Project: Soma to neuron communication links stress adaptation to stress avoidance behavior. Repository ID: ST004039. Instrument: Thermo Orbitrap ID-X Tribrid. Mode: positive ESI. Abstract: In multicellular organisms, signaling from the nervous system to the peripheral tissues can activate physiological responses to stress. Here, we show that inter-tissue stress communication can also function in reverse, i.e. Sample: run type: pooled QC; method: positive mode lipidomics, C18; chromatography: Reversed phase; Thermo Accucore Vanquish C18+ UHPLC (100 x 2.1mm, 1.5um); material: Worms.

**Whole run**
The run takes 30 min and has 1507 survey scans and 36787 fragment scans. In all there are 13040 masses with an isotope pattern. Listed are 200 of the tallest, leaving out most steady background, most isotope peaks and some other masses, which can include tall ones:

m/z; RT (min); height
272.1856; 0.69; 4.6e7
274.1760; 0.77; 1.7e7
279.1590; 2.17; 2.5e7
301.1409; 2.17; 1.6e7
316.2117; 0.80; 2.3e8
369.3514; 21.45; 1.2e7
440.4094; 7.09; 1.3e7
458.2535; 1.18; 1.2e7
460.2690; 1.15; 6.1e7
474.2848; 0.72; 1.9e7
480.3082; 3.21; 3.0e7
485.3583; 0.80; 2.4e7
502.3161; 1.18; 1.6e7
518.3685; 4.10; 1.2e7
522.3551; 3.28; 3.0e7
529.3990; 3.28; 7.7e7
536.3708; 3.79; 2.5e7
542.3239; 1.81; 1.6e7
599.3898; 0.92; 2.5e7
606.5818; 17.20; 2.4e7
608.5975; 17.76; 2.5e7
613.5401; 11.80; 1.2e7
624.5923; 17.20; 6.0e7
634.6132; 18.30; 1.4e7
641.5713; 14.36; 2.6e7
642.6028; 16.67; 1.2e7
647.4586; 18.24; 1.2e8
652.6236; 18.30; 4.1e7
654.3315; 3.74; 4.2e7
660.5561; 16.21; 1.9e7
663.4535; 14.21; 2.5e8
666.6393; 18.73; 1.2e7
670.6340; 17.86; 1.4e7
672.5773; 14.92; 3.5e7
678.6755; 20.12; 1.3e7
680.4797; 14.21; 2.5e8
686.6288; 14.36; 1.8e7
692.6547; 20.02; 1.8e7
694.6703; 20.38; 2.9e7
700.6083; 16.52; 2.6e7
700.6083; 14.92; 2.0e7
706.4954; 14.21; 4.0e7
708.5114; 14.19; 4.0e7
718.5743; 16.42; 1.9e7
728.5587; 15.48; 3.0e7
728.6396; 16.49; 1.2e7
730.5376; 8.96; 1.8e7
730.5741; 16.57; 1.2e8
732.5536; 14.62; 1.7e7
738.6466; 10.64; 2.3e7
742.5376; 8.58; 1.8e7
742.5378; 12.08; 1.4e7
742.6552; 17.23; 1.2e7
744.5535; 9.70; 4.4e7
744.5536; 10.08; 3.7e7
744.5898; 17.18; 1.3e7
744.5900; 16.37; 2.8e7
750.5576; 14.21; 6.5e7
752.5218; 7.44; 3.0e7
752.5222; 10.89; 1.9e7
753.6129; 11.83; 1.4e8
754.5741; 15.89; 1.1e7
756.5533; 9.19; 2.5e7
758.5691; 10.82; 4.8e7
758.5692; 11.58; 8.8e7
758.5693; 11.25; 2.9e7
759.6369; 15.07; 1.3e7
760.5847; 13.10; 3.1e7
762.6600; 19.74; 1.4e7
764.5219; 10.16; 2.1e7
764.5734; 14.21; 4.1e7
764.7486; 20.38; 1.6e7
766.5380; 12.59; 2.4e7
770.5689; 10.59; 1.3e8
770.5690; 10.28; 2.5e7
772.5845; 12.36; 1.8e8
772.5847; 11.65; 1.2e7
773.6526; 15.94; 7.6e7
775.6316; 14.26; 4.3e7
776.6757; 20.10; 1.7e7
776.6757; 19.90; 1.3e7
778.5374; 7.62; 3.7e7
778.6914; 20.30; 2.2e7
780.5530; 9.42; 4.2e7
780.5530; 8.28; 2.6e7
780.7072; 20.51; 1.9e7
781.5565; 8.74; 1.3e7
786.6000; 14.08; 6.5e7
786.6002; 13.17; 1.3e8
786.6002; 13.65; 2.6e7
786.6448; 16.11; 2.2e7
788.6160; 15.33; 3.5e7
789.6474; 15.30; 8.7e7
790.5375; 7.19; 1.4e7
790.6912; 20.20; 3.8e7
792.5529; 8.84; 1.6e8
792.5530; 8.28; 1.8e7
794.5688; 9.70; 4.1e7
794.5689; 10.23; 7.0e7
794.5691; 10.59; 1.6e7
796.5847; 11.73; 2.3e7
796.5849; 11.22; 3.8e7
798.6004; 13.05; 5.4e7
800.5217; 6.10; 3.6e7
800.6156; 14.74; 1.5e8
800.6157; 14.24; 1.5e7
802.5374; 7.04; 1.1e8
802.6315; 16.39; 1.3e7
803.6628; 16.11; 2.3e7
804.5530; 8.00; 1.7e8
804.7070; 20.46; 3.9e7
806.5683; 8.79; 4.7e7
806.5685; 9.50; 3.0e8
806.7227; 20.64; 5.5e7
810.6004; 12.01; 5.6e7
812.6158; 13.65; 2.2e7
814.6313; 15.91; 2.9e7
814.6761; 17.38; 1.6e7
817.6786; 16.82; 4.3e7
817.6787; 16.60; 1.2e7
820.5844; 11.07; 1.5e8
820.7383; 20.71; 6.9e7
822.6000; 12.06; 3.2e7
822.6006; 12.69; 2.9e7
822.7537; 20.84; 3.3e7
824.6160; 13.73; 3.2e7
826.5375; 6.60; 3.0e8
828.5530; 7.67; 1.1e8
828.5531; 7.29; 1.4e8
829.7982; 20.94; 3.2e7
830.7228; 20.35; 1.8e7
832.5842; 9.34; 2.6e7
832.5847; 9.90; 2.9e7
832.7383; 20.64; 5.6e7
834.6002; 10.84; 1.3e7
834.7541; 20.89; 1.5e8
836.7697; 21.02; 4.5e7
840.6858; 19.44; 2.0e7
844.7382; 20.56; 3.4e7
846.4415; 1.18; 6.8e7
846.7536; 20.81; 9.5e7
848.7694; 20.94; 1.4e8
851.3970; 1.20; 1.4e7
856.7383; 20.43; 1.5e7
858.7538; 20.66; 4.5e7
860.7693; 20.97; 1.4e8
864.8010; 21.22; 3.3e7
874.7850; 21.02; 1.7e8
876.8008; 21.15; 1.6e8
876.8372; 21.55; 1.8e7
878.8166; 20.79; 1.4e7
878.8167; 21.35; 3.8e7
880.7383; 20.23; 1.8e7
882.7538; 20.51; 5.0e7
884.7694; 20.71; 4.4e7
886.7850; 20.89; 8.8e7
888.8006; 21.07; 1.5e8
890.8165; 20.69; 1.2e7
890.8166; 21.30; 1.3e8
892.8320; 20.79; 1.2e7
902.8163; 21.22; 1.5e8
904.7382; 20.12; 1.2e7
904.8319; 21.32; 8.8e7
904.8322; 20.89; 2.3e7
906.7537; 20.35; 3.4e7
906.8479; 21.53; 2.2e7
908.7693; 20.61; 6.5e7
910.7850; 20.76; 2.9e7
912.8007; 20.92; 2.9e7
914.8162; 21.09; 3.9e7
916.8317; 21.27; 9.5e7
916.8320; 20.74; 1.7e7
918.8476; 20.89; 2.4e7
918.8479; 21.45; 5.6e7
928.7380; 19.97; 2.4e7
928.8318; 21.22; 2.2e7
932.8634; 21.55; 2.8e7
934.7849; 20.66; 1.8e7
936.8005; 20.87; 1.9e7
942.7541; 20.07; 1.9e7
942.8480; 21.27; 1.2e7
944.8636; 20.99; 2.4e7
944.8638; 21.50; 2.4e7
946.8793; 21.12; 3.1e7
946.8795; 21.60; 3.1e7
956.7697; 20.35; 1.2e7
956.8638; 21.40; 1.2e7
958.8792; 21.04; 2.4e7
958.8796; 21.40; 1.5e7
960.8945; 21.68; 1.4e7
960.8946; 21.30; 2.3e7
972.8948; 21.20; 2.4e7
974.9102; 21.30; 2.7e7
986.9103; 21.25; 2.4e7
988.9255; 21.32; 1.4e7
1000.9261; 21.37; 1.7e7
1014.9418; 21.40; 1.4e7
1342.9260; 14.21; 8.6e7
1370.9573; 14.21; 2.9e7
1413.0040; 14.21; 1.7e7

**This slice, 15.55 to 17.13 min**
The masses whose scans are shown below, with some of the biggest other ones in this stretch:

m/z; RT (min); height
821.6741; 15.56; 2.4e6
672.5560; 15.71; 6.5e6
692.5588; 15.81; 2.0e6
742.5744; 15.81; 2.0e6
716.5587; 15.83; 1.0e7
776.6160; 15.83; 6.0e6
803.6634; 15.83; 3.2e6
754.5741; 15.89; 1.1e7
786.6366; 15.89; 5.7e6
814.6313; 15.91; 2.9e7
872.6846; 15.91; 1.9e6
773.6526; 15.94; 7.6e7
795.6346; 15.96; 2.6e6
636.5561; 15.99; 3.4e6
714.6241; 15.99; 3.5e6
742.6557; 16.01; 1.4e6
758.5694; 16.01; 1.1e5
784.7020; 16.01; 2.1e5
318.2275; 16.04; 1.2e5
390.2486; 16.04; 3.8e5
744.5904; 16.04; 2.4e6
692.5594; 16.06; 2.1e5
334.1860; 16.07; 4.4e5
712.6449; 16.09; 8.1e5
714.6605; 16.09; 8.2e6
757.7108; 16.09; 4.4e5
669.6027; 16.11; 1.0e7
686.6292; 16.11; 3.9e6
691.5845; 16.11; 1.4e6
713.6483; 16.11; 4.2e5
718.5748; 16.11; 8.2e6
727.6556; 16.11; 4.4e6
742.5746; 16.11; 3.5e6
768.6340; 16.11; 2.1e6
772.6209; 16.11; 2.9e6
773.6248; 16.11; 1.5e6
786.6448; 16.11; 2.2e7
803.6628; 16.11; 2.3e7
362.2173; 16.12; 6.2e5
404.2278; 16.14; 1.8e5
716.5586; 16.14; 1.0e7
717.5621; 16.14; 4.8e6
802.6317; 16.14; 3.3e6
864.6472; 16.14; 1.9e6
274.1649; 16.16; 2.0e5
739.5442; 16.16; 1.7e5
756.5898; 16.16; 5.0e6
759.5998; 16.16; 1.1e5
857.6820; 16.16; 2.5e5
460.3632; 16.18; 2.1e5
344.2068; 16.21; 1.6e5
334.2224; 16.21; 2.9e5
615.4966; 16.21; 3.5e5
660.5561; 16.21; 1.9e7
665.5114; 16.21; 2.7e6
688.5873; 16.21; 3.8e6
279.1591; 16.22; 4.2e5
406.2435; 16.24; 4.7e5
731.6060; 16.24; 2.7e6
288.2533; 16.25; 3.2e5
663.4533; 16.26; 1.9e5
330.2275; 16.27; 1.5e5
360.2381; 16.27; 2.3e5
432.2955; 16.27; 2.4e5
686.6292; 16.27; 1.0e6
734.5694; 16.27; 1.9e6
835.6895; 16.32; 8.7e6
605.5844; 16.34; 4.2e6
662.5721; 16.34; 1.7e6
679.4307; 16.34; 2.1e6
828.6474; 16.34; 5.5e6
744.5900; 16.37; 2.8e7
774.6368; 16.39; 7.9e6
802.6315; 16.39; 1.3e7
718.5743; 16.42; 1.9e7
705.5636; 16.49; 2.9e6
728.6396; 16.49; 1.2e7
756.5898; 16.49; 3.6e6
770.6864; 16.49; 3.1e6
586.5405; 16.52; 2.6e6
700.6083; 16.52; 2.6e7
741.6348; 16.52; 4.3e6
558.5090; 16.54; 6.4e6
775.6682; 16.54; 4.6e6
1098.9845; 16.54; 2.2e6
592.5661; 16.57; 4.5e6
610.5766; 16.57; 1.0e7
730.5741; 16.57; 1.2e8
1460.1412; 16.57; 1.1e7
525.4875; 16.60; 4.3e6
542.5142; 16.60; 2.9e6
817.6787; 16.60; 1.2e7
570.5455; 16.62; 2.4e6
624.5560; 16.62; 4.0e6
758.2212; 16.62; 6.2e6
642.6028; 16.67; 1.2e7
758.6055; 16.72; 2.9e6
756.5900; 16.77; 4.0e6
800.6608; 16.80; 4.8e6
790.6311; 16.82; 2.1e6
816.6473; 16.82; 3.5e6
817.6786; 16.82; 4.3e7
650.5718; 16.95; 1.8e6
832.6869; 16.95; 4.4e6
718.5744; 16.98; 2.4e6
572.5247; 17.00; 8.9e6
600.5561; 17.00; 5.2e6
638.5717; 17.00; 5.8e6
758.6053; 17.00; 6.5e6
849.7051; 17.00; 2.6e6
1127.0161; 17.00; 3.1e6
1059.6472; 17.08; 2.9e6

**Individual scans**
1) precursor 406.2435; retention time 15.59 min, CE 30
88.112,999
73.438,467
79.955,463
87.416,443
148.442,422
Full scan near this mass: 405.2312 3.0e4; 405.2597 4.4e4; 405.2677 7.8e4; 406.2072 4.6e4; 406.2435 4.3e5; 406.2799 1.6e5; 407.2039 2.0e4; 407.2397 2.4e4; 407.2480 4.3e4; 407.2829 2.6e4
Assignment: Ion formula probably C19H36NO8+. A better scan would help confirm this. Some main peaks are unassigned, so the spectrum may be mixed.

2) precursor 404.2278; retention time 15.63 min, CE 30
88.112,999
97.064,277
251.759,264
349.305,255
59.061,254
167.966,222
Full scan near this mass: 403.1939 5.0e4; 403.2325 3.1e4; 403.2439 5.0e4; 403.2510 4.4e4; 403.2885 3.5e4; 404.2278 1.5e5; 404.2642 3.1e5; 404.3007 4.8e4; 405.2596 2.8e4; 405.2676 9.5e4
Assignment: By mass alone: 97.064 C6H9O+, 88.112 C5H14N+, 59.061 C2H7N2+. The spectrum may be mixed.

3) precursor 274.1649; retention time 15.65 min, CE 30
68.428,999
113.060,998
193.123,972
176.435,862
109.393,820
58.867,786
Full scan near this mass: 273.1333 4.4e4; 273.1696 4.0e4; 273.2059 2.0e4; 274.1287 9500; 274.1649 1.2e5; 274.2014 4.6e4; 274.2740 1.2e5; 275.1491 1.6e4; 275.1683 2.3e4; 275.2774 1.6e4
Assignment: Ion formula probably C13H24NO5+. A better scan would help confirm this. The spectrum may be mixed.

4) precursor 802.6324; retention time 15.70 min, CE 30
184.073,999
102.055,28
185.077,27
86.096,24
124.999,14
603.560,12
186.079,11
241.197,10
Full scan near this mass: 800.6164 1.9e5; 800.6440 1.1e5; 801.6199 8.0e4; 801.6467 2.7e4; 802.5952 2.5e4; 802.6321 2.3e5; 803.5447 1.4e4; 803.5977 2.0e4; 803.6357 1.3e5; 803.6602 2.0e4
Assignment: phosphatidylcholine; PC 37:1; C45H88NO8P; [M+H]+.
Assigned peaks: 184.073: C5H15NO4P+

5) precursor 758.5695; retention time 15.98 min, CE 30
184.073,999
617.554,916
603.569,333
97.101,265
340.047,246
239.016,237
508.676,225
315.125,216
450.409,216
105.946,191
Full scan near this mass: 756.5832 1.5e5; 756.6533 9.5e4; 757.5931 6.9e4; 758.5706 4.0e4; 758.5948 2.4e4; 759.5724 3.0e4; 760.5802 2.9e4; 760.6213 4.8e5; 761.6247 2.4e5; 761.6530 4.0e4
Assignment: Ion formula probably C42H81NO8P+.

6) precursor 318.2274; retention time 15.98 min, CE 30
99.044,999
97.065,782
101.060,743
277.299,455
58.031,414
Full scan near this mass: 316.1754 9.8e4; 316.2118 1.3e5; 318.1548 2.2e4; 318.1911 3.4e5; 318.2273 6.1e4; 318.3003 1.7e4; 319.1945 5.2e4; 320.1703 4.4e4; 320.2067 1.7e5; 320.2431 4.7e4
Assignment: Ion formula probably C16H32NO5+. A better scan would help confirm this. (p = 0.89) The spectrum may be mixed.
Assigned peaks: 97.065: C6H9O+ | 99.044: C5H7O2+ | 101.060: C5H9O2+

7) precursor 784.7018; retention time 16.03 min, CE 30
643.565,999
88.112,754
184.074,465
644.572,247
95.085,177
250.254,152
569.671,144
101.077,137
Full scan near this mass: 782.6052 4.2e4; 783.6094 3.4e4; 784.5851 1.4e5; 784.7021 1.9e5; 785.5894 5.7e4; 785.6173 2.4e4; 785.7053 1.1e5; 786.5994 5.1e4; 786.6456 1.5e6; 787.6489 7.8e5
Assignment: By mass alone: 95.085 C7H11+, 88.112 C5H14N+.

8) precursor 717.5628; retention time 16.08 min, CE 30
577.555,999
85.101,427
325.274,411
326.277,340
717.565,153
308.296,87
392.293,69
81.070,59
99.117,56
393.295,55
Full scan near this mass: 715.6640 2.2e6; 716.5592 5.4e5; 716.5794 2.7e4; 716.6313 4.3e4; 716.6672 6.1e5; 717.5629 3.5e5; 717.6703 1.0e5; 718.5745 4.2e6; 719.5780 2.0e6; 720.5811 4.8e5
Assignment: Composition C40H79NO7P+; not identified further. The selected precursor is its M+1 isotope peak. (p = 0.94)

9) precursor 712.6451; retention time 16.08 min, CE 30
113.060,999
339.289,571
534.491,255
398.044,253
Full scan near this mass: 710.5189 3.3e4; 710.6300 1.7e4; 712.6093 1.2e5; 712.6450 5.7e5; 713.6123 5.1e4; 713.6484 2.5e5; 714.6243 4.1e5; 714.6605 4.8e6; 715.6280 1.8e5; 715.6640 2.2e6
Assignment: Ion formula probably C43H86NO6+. (p = 0.90).
Assigned peaks: 113.060: C6H9O2+ | 339.289: C21H39O3+

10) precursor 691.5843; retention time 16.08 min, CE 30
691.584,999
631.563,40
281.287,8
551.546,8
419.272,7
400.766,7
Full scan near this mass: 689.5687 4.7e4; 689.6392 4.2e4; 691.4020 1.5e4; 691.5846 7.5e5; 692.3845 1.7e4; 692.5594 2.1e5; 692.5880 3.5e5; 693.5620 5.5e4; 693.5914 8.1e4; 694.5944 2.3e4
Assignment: Ion C41H80NaO6+, likely [M+Na]+ of C41H80O6; structure open. Another ion of the same compound would help confirm this. (p = 0.72).
Assigned peaks: 631.563: C39H76NaO4+ | 691.584: precursor

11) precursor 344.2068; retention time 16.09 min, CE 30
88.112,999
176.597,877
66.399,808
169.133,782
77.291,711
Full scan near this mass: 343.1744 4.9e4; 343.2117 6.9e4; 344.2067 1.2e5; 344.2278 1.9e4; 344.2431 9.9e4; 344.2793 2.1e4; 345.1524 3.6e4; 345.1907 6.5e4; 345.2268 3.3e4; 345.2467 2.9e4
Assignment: Ion formula probably C17H30NO6+. Another ion of the same compound would help confirm this. Some main peaks are unassigned, so the spectrum may be mixed. The spectrum may be mixed.

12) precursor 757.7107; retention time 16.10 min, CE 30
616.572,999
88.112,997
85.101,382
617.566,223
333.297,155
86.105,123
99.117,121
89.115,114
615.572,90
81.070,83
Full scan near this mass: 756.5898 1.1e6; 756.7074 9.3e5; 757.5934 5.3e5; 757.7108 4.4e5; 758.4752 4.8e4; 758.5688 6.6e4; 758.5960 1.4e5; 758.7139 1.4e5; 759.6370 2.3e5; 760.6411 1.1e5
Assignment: By mass alone: 99.117 C7H15+, 88.112 C5H14N+, 85.101 C6H13+, 81.070 C6H9+. The spectrum may be mixed.

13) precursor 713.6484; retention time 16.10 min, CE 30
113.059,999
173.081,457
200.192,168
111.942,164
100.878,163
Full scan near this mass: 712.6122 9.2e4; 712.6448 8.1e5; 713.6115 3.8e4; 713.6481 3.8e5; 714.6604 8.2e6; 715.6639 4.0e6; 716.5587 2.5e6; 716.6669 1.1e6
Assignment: Ion formula probably C43H86NO6+.

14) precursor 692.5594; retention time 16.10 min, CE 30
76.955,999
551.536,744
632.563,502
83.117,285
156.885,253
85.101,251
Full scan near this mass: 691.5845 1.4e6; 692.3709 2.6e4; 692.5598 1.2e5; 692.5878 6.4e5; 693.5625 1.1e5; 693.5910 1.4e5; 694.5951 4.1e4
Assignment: Likely inorganic or metal-containing ion. (p = 0.80) The spectrum may be mixed.

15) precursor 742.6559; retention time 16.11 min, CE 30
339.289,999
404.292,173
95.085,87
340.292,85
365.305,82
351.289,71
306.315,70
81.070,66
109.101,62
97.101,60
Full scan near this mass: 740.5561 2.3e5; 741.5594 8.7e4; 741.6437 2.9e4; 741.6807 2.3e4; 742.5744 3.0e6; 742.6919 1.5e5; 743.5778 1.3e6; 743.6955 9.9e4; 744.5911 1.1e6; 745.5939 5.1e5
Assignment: Candidate ion formulas, none certain: C44H88NO7+ 0.91. Assuming C44H88NO7+: assigned product ions: 365.305 C23H41O3+, 351.289 C22H39O3+, 339.289 C21H39O3+, 306.315 C21H40N+, 109.101 C8H13+, 97.101 C7H13+, 95.085 C7H11+, 81.070 C6H9+. The spectrum may be mixed.

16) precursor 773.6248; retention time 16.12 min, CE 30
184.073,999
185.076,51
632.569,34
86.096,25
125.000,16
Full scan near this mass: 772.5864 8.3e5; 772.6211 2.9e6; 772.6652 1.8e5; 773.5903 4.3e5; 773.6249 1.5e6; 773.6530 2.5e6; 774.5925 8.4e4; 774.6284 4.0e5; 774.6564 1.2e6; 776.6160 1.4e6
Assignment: Lipid PC O-36:2 (C44H86NO7P, [M+H]+); chains and positions are not fixed. The selected precursor is its M+1 isotope peak. (p = 0.92) The spectrum may be mixed.

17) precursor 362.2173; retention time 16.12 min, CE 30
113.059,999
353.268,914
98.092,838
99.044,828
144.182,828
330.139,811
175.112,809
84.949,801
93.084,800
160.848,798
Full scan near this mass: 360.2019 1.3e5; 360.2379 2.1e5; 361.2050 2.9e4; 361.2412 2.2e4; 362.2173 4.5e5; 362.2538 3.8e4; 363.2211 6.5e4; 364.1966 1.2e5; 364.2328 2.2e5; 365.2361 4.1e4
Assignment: Ion formula probably C17H32NO7+. A better scan would help confirm this. Some main peaks are unassigned, so the spectrum may be mixed.

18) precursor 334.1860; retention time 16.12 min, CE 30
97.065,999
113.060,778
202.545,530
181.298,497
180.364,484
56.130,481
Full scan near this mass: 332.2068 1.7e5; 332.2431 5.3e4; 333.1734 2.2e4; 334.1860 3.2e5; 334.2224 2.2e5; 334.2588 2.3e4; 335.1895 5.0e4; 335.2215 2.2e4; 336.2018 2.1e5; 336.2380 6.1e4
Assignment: Composition C15H28NO7+; not identified further. A better scan would help confirm this. Some main peaks are unassigned, so the spectrum may be mixed.

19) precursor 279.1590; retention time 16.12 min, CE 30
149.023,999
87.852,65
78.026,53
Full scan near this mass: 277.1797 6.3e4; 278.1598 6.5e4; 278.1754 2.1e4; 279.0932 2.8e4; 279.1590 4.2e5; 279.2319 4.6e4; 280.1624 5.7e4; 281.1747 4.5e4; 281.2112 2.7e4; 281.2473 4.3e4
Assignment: [M+H]+ of C16H22O4; a weak lead is Dibutyl phthalate, CCCCOC(=O)c1ccccc1C(=O)OCCCC or something close to it. A better scan would help confirm this. (p = 0.61).
Assigned peaks: 149.023: C8H5O3+
Ranked candidates for C16H22O4 [M+H]+: 42% Dibutyl phthalate, CCCCOC(=O)c1ccccc1C(=O)OCCCC | 4% Octyl hydrogen phthalate, CCCCCCCCOC(=O)c1ccccc1C(=O)O | 4% Butyl isobutyl phthalate, CCCCOC(=O)c1ccccc1C(=O)OCC(C)C | 4% Diisobutyl phthalate, CC(C)COC(=O)c1ccccc1C(=O)OCC(C)C | 46% something else

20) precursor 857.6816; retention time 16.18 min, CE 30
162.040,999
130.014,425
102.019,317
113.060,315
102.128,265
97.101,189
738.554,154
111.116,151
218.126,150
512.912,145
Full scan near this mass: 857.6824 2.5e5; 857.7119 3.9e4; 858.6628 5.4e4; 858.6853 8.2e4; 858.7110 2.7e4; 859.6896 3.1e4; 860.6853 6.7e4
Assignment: By mass alone: 113.060 C6H9O2+, 111.116 C8H15+, 102.128 C6H16N+, 102.019 C3H4NO3+, 97.101 C7H13+.

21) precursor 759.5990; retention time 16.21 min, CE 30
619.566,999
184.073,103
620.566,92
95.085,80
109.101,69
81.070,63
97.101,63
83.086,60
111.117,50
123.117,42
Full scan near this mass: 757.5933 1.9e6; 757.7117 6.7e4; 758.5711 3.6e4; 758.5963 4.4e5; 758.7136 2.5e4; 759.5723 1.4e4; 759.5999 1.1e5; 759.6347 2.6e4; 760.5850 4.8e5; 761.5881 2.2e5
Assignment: Ion formula probably C42H84N2O7P+. Another ion of the same compound would help confirm this. (p = 0.71).
Assigned peaks: 81.070: C6H9+ | 83.086: C6H11+ | 95.085: C7H11+ | 97.101: C7H13+ | 109.101: C8H13+ | 111.117: C8H15+ | 123.117: C9H15+ | 184.073: C5H15NO4P+ | 619.566: C40H75O4+

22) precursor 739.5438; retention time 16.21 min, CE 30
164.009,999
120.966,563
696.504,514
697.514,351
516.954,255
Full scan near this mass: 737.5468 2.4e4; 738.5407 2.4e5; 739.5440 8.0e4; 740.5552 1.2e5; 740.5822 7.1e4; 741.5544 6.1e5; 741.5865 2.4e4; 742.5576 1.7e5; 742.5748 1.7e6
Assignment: Ion formula probably C40H78NNaO7P+.

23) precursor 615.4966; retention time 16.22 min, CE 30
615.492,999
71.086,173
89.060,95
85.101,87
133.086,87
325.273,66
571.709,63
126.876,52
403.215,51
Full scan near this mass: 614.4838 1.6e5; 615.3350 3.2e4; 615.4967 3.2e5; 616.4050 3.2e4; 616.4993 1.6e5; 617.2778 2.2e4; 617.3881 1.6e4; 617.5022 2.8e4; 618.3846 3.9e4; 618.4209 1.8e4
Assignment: Ion formula probably C37H68NaO5+. Another ion of the same compound would help confirm this. (p = 0.56).
Assigned peaks: 71.086: C5H11+ | 85.101: C6H13+ | 325.273: C20H37O3+ | 615.492: precursor

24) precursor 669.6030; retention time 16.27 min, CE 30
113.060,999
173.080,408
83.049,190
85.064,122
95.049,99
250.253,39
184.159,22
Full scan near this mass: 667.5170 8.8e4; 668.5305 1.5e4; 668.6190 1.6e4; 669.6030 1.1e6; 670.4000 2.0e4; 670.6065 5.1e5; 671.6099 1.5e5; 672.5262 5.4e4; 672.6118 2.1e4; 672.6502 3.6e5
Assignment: Appears at about the same time as scan 10, and the two masses fit one molecule, C41H80O6, as [M+Na]+ there and [M+H]+ here. That would make the ion C41H81O6+.
Assigned peaks: 83.049: C5H7O+ | 85.064: C5H9O+ | 95.049: C6H7O+ | 113.060: C6H9O2+ | 173.080: C8H13O4+

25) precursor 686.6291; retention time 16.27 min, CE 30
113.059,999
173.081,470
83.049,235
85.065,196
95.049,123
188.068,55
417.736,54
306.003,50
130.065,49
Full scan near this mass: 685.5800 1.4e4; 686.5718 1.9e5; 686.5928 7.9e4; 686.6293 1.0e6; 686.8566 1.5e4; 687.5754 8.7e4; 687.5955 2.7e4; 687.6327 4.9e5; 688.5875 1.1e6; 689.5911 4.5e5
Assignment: Ion formula probably C41H84NO6+. Another ion of the same compound would help confirm this. (p = 0.81).
Assigned peaks: 83.049: C5H7O+ | 85.065: C5H9O+ | 95.049: C6H7O+ | 113.059: C6H9O2+ | 173.081: C8H13O4+

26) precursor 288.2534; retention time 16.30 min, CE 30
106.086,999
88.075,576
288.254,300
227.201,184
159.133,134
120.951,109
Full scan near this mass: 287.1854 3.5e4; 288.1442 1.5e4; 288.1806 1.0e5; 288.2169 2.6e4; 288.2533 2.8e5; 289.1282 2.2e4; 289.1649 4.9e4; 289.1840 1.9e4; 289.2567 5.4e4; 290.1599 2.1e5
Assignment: Lauryl diethanolamide, CCCCCCCCCCCC(=O)N(CCO)CCO or a close isomer (C16H33NO3, [M+H]+). (p = 0.98).
Assigned peaks: 88.075: C4H10NO+ | 106.086: C4H12NO2+ | 227.201: C14H27O2+ | 288.254: precursor
Ranked candidates for C16H33NO3 [M+H]+: 16% Lauryl diethanolamide, CCCCCCCCCCCC(=O)N(CCO)CCO | 84% something else

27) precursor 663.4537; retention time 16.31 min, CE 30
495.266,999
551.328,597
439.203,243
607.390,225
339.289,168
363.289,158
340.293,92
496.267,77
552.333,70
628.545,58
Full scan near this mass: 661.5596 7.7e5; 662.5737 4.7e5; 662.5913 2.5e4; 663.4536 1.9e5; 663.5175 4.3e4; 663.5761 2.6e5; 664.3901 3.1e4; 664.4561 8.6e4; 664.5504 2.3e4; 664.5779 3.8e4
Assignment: Formula C42H63O4P, ion [M+H]+. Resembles Tris(2,4-di-tert-butylphenyl)phosphate (CC(C)(C)c1ccc(OP(=O)(Oc2ccc(C(C)(C)C)cc2C(C)(C)C)Oc2ccc(C(C)(C)C)cc2C(C)(C)C)c(C(C)(C)C)c1) but not peak for peak; possibly an isomer.
Assigned peaks: 439.203: C26H32O4P+ | 495.266: C30H40O4P+ | 551.328: C34H48O4P+ | 607.390: C38H56O4P+

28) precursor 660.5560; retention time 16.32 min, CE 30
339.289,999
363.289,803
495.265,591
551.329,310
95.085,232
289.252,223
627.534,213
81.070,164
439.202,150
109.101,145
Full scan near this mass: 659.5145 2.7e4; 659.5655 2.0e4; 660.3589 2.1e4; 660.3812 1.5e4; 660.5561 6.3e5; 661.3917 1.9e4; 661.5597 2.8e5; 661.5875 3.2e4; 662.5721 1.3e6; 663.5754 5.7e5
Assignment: Ion C41H74NO5+, likely [M+NH4]+ of C41H70O5; structure open. (p = 0.99). Class: Glycerolipids.
Assigned peaks: 81.070: C6H9+ | 95.085: C7H11+ | 109.101: C8H13+ | 289.252: C20H33O+ | 339.289: C21H39O3+ | 363.289: C23H39O3+

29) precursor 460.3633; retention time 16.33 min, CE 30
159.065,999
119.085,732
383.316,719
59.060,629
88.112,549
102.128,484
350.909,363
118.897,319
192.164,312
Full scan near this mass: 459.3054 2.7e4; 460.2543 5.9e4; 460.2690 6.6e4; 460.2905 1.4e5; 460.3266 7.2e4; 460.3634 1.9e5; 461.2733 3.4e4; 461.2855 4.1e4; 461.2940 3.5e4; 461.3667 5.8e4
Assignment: Composition C25H50NO6+; not identified further. (p = 0.97).
Assigned peaks: 119.085: C9H11+ | 159.065: C7H11O4+

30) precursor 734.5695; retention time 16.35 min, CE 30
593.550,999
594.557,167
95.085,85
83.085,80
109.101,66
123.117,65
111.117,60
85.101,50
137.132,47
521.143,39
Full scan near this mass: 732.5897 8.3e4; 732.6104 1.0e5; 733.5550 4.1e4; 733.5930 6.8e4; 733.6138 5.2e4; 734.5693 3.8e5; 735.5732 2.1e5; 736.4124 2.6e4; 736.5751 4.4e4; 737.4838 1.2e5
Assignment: PE 35:0, C40H80NO8P, [M+H]+; phosphatidylethanolamine by its class-specific fragments.
Assigned peaks: 83.085: C6H11+ | 85.101: C6H13+ | 95.085: C7H11+ | 109.101: C8H13+ | 111.117: C8H15+ | 123.117: C9H15+ | 137.132: C10H17+ | 593.550: C38H73O4+

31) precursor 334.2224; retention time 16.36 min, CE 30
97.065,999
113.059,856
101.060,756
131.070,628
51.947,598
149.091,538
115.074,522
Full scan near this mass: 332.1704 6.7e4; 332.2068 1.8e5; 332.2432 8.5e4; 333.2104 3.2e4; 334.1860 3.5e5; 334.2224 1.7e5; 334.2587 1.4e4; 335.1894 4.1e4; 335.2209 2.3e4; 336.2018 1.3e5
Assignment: Composition C16H32NO6+; not identified further. (p = 0.95).
Assigned peaks: 97.065: C6H9O+ | 101.060: C5H9O2+ | 113.059: C6H9O2+ | 115.074: C6H11O2+ | 131.070: C6H11O3+

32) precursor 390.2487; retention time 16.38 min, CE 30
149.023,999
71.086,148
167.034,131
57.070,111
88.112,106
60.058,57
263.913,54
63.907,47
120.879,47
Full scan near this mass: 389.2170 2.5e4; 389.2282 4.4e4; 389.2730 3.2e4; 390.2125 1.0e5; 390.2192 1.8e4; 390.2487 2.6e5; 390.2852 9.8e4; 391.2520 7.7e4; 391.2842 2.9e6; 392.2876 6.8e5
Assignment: By mass alone: 88.112 C5H14N+, 71.086 C5H11+, 57.070 C4H9+.

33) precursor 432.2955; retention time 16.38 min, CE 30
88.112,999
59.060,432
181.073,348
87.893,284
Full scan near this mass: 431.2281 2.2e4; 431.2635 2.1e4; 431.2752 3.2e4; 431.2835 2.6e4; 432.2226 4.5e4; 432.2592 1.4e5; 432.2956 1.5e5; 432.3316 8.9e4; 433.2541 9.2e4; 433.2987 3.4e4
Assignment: Ion formula probably C22H42NO7+. A better scan would help confirm this. (p = 0.71) The spectrum may be mixed.
Assigned peaks: 88.112: C5H14N+ | 181.073: C9H11NO3+•

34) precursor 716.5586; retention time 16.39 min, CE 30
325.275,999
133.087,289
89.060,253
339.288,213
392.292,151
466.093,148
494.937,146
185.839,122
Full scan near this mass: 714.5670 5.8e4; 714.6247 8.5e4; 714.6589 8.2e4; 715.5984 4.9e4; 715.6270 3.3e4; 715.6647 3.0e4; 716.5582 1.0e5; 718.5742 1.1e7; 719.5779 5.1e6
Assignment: Composition C40H79NO7P+; not identified further.

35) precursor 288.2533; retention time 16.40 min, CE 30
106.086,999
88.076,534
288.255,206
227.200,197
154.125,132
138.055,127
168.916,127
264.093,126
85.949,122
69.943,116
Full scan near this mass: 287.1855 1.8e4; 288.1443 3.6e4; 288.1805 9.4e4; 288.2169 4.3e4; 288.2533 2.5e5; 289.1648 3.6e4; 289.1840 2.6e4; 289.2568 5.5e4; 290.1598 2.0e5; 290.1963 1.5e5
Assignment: Lauryl diethanolamide, CCCCCCCCCCCC(=O)N(CCO)CCO or a close isomer (C16H33NO3, [M+H]+). (p = 0.95).
Assigned peaks: 88.076: C4H10NO+ | 106.086: C4H12NO2+ | 227.200: C14H27O2+ | 288.255: precursor
Ranked candidates for C16H33NO3 [M+H]+: 15% Lauryl diethanolamide, CCCCCCCCCCCC(=O)N(CCO)CCO | 85% something else

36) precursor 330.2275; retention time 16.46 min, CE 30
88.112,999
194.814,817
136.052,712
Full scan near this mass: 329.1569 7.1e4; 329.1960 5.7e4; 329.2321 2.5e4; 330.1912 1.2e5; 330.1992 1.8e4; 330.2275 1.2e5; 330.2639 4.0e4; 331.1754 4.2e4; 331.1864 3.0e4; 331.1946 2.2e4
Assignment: Ion formula probably C17H32NO5+. A better scan would help confirm this. (p = 0.88) The spectrum may be mixed.
Assigned peaks: 88.112: C5H14N+ | 136.052: C8H8O2+•
Ranked candidates for C17H28O5 [M+NH4]+: 21% Arteether, CCOC1OC2OC3(C)CCC4C(C)CCC(C1C)C24OO3 | 79% something else

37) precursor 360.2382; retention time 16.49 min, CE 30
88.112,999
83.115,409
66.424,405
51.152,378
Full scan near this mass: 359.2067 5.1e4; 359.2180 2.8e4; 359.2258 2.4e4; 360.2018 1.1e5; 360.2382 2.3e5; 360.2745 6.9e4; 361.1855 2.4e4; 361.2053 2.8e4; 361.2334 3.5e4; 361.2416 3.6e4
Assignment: Ion formula probably C18H34NO6+. A better scan would help confirm this. Some main peaks are unassigned, so the spectrum may be mixed.

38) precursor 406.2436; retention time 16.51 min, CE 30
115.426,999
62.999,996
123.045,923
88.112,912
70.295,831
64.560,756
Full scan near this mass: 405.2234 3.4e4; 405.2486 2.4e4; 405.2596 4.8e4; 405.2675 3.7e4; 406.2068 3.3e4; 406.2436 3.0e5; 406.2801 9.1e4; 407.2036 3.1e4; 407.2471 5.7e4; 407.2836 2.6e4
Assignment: Ion formula probably C19H36NO8+. A better scan would help confirm this. Some main peaks are unassigned, so the spectrum may be mixed.

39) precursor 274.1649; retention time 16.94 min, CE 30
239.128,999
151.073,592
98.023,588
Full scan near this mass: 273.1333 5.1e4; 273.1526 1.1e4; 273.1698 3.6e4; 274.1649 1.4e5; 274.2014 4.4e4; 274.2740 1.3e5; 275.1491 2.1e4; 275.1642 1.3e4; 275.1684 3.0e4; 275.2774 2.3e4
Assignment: Composition C13H24NO5+; not identified further. A better scan would help confirm this. (p = 0.98) The spectrum may be mixed.
Assigned peaks: 239.128: C13H19O4+

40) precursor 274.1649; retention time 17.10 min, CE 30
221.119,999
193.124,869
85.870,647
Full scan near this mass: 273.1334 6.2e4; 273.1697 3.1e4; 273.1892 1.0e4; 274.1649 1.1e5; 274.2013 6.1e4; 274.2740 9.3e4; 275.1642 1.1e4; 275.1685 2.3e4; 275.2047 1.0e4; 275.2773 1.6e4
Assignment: Ion formula probably C13H24NO5+. A better scan would help confirm this. The spectrum may be mixed.

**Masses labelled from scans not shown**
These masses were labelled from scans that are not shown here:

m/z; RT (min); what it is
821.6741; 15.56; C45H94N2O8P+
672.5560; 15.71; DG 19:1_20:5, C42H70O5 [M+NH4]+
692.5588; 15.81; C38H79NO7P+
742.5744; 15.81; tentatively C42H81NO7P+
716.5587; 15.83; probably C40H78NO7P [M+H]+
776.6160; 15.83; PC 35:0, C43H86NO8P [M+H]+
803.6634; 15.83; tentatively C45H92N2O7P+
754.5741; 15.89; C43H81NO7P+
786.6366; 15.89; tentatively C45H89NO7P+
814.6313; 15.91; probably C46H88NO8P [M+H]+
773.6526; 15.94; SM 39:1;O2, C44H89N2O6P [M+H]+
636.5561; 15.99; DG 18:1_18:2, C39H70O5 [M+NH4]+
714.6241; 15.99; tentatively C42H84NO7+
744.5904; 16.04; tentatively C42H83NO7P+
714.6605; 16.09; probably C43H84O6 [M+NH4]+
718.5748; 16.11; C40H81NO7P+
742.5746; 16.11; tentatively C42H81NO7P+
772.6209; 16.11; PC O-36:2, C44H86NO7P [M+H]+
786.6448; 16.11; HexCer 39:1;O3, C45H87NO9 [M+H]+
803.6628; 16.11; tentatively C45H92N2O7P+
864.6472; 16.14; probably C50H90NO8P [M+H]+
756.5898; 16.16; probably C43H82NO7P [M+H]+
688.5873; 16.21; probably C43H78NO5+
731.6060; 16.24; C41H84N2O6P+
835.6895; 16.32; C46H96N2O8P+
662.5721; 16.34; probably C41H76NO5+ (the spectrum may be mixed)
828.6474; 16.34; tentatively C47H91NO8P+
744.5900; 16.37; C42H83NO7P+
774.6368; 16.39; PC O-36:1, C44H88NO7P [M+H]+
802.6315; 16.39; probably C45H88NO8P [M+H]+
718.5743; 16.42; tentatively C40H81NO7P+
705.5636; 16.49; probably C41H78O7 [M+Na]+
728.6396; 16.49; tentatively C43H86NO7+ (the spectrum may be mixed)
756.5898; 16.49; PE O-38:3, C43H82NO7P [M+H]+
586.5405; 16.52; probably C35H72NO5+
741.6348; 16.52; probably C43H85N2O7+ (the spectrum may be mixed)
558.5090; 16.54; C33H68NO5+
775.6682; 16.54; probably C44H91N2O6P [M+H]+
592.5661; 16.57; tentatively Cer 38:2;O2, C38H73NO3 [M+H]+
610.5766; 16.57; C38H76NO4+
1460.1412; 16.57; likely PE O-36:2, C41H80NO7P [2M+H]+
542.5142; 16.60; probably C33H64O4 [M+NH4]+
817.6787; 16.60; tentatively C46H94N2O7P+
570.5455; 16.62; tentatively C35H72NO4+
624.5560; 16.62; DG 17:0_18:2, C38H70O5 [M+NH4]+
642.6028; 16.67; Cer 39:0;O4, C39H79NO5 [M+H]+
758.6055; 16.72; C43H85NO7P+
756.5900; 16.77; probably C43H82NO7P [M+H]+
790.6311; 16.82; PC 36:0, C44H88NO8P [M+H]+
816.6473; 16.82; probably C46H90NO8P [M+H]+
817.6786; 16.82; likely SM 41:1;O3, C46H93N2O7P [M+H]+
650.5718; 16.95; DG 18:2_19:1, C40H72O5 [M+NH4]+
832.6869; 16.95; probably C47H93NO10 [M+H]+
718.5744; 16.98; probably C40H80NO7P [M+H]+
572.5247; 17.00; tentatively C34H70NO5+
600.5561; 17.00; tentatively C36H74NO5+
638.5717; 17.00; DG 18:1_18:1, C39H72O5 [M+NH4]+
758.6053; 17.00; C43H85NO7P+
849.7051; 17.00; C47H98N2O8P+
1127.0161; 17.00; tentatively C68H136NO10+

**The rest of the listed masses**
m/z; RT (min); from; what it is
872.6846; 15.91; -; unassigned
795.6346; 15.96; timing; probably [M+Na]+ of the molecule that gives 773.6526 (SM 39:1;O2)
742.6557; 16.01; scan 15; unassigned
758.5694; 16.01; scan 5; tentatively C42H81NO8P+
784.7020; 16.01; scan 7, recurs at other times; unassigned (perhaps background, or a peak's tail)
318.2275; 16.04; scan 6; tentatively C16H32NO5+ (the spectrum may be mixed)
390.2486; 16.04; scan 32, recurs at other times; unassigned (perhaps background, or a peak's tail)
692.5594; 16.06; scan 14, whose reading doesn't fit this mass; unassigned
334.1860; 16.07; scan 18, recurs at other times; probably C15H28NO7+ (the spectrum may be mixed) (perhaps background, or a peak's tail)
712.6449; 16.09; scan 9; tentatively C43H86NO6+
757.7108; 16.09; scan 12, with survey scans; probably an isotope peak of 756.7074
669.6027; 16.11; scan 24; probably C41H80O6 [M+H]+
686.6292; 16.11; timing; probably [M+NH4]+ of the molecule that gives 669.6027 (C41H80O6)
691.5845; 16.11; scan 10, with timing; probably [M+Na]+ of the molecule that gives 669.6027 (C41H80O6)
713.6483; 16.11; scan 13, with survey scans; probably an isotope peak of 712.6449
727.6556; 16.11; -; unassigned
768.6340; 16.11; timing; probably [M+H-H2O]+ of the molecule that gives 786.6448 (HexCer 39:1;O3)
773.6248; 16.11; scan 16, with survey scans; probably an isotope peak of 772.6209
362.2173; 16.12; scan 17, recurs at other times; tentatively C17H32NO7+ (the spectrum may be mixed) (perhaps background, or a peak's tail)
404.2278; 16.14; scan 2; unassigned
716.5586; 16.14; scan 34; probably C40H79NO7P+
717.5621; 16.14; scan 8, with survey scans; probably an isotope peak of 716.5586
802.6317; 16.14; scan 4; PC 37:1, C45H88NO8P [M+H]+
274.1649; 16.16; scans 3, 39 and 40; tentatively C13H24NO5+ (the spectrum may be mixed)
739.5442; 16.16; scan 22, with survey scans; probably an isotope peak of 738.5405
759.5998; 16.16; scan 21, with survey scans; probably an isotope peak of 756.5898, and not the ion that its scan alone suggests
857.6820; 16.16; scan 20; unassigned
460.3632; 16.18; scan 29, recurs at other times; C25H50NO6+ (perhaps background, or a peak's tail)
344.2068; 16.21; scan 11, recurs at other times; tentatively C17H30NO6+ (the spectrum may be mixed) (perhaps background, or a peak's tail)
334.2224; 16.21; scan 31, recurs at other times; C16H32NO6+ (perhaps background, or a peak's tail)
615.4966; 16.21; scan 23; tentatively C37H68NaO5+
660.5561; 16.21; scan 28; probably C41H70O5 [M+NH4]+
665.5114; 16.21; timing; probably [M+Na]+ of the molecule that gives 660.5561 (C41H70O5)
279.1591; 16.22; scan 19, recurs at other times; tentatively Dibutyl phthalate or an isomer, C16H22O4 [M+H]+, usually a lab contaminant (perhaps background, or a peak's tail)
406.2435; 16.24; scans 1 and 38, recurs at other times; tentatively C19H36NO8+ (the spectrum may be mixed) (perhaps background, or a peak's tail)
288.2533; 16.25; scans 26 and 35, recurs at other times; Lauryl diethanolamide or an isomer, C16H33NO3 [M+H]+, usually a lab contaminant (perhaps background, or a peak's tail)
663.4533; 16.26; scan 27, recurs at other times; tentatively Tris(2,4-di-tert-butylphenyl)phosphate or an isomer, C42H63O4P [M+H]+, usually a lab contaminant (perhaps background, or a peak's tail)
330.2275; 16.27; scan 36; tentatively C17H32NO5+ (the spectrum may be mixed)
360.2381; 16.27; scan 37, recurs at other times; tentatively C18H34NO6+ (the spectrum may be mixed) (perhaps background, or a peak's tail)
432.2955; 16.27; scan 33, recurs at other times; tentatively C22H42NO7+ (the spectrum may be mixed) (perhaps background, or a peak's tail)
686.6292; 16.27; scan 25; tentatively C41H84NO6+
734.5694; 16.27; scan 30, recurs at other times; PE 35:0, C40H80NO8P [M+H]+ (perhaps background, or a peak's tail)
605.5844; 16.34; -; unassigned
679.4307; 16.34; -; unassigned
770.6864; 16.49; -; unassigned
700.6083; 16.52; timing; probably [M+NH4]+ of the molecule that gives 705.5636 (C41H78O7)
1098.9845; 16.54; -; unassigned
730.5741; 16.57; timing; probably [M+H]+ of the molecule that gives 1460.1412 (likely PE O-36:2)
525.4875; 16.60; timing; probably [M+H]+ of the molecule that gives 542.5142 (C33H64O4)
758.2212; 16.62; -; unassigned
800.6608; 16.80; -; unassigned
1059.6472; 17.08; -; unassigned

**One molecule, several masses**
- At 15.94 min, 2 masses probably come from one molecule, SM 39:1;O2 (C44H89N2O6P): 773.6526 [M+H]+ and 795.6346 [M+Na]+.
- At 16.11 min, 2 masses probably come from one molecule, HexCer 39:1;O3 (C45H87NO9): 786.6448 [M+H]+ and 768.6340 [M+H-H2O]+.
- At 16.11 min, 3 masses probably come from one molecule, C41H80O6: 669.6027 [M+H]+, 691.5845 [M+Na]+ and 686.6292 [M+NH4]+.
- At 16.21 min, 2 masses probably come from one molecule, C41H70O5: 660.5561 [M+NH4]+ and 665.5114 [M+Na]+.
- At 16.49 min, 2 masses probably come from one molecule, C41H78O7: 705.5636 [M+Na]+ and 700.6083 [M+NH4]+.
- At 16.57 min, 2 masses probably come from one molecule, likely PE O-36:2 (C41H80NO7P): 1460.1412 [2M+H]+ and 730.5741 [M+H]+.
- At 16.60 min, 2 masses probably come from one molecule, C33H64O4: 542.5142 [M+NH4]+ and 525.4875 [M+H]+.